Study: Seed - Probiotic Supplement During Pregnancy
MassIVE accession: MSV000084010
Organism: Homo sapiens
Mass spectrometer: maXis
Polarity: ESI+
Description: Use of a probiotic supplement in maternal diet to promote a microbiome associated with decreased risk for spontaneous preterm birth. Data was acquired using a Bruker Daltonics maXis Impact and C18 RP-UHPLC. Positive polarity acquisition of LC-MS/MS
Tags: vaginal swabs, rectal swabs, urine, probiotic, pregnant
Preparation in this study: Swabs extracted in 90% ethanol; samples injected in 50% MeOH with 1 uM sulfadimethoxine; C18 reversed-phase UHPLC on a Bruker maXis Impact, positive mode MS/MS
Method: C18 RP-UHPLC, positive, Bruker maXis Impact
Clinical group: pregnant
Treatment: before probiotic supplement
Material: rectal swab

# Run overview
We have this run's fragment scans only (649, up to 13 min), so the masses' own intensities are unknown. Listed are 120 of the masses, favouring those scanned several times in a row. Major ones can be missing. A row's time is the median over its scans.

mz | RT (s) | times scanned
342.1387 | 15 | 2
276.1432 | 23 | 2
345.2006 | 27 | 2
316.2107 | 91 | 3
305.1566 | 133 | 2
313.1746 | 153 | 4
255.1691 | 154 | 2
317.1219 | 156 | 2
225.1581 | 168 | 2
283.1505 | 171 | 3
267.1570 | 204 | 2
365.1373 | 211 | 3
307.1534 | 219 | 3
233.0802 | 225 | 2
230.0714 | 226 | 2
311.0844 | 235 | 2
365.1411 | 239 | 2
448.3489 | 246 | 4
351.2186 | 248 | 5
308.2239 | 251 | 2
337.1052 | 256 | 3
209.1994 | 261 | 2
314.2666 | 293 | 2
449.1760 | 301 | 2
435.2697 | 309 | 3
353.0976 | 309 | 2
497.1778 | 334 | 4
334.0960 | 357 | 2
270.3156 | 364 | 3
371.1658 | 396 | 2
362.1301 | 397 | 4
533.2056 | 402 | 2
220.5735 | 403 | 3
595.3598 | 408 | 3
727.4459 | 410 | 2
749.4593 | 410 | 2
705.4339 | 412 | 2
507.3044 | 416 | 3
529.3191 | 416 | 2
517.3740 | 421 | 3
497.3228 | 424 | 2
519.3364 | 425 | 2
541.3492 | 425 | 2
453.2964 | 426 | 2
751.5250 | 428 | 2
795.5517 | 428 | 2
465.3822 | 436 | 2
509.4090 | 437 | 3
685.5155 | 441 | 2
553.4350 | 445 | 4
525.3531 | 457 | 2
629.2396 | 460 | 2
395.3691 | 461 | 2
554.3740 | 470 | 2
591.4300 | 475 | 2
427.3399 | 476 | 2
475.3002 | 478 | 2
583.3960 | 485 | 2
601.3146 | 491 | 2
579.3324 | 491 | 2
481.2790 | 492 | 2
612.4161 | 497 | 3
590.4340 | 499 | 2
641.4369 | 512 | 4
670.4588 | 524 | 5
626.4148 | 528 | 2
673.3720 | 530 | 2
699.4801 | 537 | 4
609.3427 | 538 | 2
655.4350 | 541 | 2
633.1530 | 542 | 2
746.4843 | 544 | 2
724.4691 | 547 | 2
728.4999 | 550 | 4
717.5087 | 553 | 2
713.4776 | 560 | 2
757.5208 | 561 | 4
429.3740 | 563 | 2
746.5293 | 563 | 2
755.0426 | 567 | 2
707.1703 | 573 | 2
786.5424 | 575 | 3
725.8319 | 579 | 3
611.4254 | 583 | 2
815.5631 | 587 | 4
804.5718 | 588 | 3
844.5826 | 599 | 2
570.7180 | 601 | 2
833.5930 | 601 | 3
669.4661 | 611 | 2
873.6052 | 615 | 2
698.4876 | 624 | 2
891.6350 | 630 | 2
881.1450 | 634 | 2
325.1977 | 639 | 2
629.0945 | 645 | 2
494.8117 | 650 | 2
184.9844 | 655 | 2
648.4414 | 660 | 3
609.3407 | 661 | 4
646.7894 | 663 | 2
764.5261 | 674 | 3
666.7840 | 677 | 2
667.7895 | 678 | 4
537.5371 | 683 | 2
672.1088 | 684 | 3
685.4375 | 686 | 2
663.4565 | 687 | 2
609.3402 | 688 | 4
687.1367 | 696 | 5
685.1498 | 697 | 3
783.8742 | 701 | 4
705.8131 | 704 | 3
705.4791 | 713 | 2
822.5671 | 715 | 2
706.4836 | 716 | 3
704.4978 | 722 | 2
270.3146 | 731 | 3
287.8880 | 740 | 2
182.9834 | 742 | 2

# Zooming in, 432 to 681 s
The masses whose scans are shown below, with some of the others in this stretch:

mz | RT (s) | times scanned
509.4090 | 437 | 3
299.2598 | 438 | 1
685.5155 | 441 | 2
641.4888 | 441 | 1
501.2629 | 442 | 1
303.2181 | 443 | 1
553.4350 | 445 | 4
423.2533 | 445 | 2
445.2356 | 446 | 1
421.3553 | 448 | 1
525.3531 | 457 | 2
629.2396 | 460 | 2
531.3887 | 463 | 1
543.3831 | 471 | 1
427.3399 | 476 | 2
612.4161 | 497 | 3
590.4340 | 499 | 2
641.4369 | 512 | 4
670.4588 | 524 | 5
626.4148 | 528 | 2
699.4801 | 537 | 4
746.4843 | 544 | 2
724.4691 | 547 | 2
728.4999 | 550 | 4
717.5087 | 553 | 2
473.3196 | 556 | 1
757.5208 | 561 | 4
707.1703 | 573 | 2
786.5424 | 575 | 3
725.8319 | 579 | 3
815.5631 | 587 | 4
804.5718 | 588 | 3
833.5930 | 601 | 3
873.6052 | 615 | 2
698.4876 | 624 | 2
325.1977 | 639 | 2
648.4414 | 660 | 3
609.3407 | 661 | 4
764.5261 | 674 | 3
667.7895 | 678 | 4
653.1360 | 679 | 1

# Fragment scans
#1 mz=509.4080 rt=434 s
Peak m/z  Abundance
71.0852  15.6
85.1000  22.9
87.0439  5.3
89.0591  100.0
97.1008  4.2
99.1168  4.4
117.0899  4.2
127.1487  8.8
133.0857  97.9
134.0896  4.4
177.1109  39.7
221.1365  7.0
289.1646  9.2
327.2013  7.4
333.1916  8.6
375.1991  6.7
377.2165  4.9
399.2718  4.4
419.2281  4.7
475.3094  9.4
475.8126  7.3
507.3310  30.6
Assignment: Tentative composition C27H57O8+.
Possible structures for C27H56O8 [M+H]+ (probability):
CCCCCCCCCCCCCOCCOCCOCCOCCOCCOCCOCCO 21%
CC(C)CCCCCCCCCCOCCOCCOCCOCCOCCOCCOCCO 4%
other 75%
Assigned peaks:
71.0852 C5H11+
85.1000 C6H13+
87.0439 C4H7O2+
97.1008 C7H13+
99.1168 C7H15+
117.0899 C6H13O2+
127.1487 C9H19+
327.2013 C14H31O8+ (loss of C13H26)

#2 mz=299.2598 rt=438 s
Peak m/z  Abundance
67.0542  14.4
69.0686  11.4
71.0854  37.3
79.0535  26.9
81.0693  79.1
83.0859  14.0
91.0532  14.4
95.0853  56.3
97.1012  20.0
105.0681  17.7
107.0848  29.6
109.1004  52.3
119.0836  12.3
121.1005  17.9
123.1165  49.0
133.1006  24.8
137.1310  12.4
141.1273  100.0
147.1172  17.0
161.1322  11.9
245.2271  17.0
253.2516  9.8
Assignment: Tentatively 10-Oxooctadecanoic acid, CCCCCCCCC(=O)CCCCCCCCC(=O)O (C18H34O3, [M+H]+). Likely class: Fatty Acyls.
Possible structures for C18H34O3 [M+H]+ (probability):
10-Oxooctadecanoic acid, CCCCCCCCC(=O)CCCCCCCCC(=O)O 64%
other 36%
Assigned peaks:
67.0542 C5H7+
69.0686 C5H9+
71.0854 C5H11+
79.0535 C6H7+
81.0693 C6H9+
83.0859 C6H11+
91.0532 C7H7+
95.0853 C7H11+
97.1012 C7H13+
105.0681 C8H9+
107.0848 C8H11+
109.1004 C8H13+ (loss of C10H22O3)
119.0836 C9H11+
121.1005 C9H13+
123.1165 C9H15+ (loss of C9H20O3)
133.1006 C10H13+
137.1310 C10H17+ (loss of C8H18O3)
141.1273 C9H17O+ (loss of C9H18O2)
147.1172 C11H15+
161.1322 C12H17+
245.2271 C18H29+ (loss of 3 H2O)
253.2516 C17H33O+ (loss of CH2O2)

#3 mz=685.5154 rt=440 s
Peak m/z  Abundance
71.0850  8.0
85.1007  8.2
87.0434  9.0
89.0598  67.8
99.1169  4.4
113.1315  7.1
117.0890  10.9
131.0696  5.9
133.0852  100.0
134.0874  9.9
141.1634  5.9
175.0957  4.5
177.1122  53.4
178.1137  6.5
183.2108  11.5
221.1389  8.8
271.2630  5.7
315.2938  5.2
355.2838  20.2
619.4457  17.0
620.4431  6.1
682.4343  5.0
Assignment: Likely formula C35H72O12 ([M+H]+, ion C35H73O12+). Likely class: Organooxygen compounds.
Possible structures for C35H72O12 [M+H]+ (probability):
CCCCCCCCCCCCCOCCOCCOCCOCCOCCOCCOCCOCCOCCOCCOCCO 42%
CC(C)CCCCCCCCCCOCCOCCOCCOCCOCCOCCOCCOCCOCCOCCOCCO 5%
other 53%
Assigned peaks:
71.0850 C5H11+
85.1007 C6H13+
87.0434 C4H7O2+
89.0598 C4H9O2+
99.1169 C7H15+
113.1315 C8H17+
117.0890 C6H13O2+
131.0696 C6H11O3+
133.0852 C6H13O3+
141.1634 C10H21+
175.0957 C8H15O4+
177.1122 C8H17O4+
183.2108 C13H27+
221.1389 C10H21O5+
271.2630 C17H35O2+
355.2838 C21H39O4+

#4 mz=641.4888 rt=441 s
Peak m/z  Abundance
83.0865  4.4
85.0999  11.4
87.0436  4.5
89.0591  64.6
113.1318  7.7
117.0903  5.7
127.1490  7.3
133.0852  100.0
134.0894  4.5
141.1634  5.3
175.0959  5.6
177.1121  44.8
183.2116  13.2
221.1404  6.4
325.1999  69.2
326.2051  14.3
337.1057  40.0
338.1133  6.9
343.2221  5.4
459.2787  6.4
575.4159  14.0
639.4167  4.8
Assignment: Likely formula C33H68O11 ([M+H]+, ion C33H69O11+). Likely class: Organooxygen compounds. This scan alone may not settle the call.
Possible structures for C33H68O11 [M+H]+ (probability):
C13-Alcohol-10-ethoxylate, CCCCCCCCCCCCCOCCOCCOCCOCCOCCOCCOCCOCCOCCOCCO 27%
other 73%
Assigned peaks:
83.0865 C6H11+
85.0999 C6H13+
87.0436 C4H7O2+
89.0591 C4H9O2+
113.1318 C8H17+
117.0903 C6H13O2+
133.0852 C6H13O3+
141.1634 C10H21+
175.0959 C8H15O4+
177.1121 C8H17O4+
325.1999 C18H29O5+
343.2221 C22H31O3+
459.2787 C20H43O11+ (loss of C13H26)
575.4159 C31H59O9+

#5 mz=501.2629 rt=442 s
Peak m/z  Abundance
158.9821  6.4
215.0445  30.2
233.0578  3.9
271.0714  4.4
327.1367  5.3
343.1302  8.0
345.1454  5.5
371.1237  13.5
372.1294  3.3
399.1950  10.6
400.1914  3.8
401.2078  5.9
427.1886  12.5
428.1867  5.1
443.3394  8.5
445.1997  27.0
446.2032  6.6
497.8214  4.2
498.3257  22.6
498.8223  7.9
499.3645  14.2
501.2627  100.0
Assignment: Neutral losses: C4H8 to 445.1997. No formula scored well. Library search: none.

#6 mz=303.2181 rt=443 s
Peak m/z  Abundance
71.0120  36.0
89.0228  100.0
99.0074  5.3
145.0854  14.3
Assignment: Tentatively dibutyl 2-butoxybutanedioate, CCCCOC(=O)CC(OCCCC)C(=O)OCCCC (C16H30O5, [M+H]+).
Possible structures for C16H30O5 [M+H]+ (probability):
dibutyl 2-butoxybutanedioate, CCCCOC(=O)CC(OCCCC)C(=O)OCCCC 59%
bis(2-methylpropyl) 2-(2-methylpropoxy)butanedioate, CC(C)COC(=O)CC(OCC(C)C)C(=O)OCC(C)C 9%
other 32%
Assigned peaks:
71.0120 C3H3O2+
89.0228 C3H5O3+
99.0074 C4H3O3+
145.0854 C7H13O3+ (loss of C9H18O2)

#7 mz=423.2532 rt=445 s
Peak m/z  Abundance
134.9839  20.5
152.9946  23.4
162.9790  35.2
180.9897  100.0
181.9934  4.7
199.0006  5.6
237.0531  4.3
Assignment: Tentatively dibutyl 2-dibutoxyphosphorylbutanedioate, CCCCOC(=O)CC(C(=O)OCCCC)P(=O)(OCCCC)OCCCC (C20H39O7P, [M+H]+). Likely class: Organic phosphonic acids and derivatives.
Possible structures for C20H39O7P [M+H]+ (probability):
dibutyl 2-dibutoxyphosphorylbutanedioate, CCCCOC(=O)CC(C(=O)OCCCC)P(=O)(OCCCC)OCCCC 64%
other 36%
Assigned peaks:
134.9839 C3H4O4P+
152.9946 C3H6O5P+
162.9790 C4H4O5P+
180.9897 C4H6O6P+
237.0531 C8H14O6P+ (loss of C12H26O)

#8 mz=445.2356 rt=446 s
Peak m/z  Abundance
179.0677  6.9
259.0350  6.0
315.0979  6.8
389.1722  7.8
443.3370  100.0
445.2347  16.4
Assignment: Comes out with scan 7, and the two masses fit one molecule, C20H39O7P, as [M+H]+ there and [M+Na]+ here. That would make the ion C20H39NaO7P+.

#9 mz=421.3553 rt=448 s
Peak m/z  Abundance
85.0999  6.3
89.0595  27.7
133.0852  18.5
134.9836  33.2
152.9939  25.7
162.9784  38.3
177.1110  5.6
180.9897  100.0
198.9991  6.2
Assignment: Tentative composition C23H49O6+. Much of the strong signal is not assigned to this ion.

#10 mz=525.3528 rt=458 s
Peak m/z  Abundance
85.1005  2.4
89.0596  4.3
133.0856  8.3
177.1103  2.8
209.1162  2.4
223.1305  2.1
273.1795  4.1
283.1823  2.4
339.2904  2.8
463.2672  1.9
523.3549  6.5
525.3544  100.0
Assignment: Fragments with one fitting formula: 89.0596 C4H9O2+, 85.1005 C6H13+. Commonly read as 89.0596 (polyethylene glycol unit), though other structures fit. No formula scored well. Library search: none.

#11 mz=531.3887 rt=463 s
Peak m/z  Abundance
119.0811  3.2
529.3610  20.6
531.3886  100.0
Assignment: Ion formula C27H56NaO8+; adduct and structure open. Another ion of the same compound would help confirm this.

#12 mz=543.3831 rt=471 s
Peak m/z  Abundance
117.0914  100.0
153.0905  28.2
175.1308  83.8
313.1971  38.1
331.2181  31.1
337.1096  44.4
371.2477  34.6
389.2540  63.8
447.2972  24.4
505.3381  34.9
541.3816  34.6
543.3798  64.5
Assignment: Tentative formulas, best first: C29H55N2O5S+, score 0.14. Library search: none.

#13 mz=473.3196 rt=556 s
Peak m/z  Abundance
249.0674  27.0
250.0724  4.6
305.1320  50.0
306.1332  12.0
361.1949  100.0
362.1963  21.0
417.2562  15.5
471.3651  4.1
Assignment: Likely formula C29H45O3P ([M+H]+, ion C29H46O3P+).

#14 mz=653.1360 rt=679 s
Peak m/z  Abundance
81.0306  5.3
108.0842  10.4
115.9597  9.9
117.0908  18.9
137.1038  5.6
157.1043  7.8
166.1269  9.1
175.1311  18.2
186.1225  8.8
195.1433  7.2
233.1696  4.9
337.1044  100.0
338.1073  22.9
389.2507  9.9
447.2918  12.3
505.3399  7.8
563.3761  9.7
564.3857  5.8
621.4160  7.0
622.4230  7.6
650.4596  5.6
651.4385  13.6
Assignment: No formula scored well. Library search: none.

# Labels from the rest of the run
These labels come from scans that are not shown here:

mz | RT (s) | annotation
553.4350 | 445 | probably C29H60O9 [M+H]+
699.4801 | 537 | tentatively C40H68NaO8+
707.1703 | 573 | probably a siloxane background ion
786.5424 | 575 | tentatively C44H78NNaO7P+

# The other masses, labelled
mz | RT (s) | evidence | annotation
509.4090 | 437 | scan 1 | tentatively C27H57O8+
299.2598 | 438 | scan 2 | tentatively 10-Oxooctadecanoic acid, C18H34O3 [M+H]+
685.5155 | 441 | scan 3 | probably C35H72O12 [M+H]+
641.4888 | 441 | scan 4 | probably C33H68O11 [M+H]+
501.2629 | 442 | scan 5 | unassigned
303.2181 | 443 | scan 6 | tentatively dibutyl 2-butoxybutanedioate, C16H30O5 [M+H]+, usually a lab contaminant
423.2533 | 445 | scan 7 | tentatively dibutyl 2-dibutoxyphosphorylbutanedioate, C20H39O7P [M+H]+, usually a lab contaminant
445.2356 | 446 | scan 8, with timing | probably [M+Na]+ of the molecule that gives 423.2533 (tentatively dibutyl 2-dibutoxyphosphorylbutanedioate), usually a lab contaminant
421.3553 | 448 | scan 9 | tentatively C23H49O6+ (the spectrum may be mixed)
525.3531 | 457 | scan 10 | unassigned
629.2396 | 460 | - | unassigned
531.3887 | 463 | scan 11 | probably C27H56NaO8+
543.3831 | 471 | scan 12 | unassigned
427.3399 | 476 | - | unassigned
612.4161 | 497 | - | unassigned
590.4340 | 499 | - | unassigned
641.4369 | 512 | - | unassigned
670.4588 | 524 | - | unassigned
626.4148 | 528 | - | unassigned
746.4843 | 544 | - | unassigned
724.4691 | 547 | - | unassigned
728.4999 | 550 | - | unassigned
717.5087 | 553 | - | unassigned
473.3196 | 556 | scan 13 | probably C29H45O3P [M+H]+
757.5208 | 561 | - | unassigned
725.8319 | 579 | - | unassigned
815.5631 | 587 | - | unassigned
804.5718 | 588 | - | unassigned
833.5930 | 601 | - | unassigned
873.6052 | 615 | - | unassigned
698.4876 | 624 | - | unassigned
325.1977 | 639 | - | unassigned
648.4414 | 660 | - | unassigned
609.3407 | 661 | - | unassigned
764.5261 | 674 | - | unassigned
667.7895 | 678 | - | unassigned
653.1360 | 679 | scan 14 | unassigned

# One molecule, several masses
- At 445 s, 2 masses probably come from one molecule, tentatively dibutyl 2-dibutoxyphosphorylbutanedioate (C20H39O7P), usually a lab contaminant: 423.2533 [M+H]+ and 445.2356 [M+Na]+.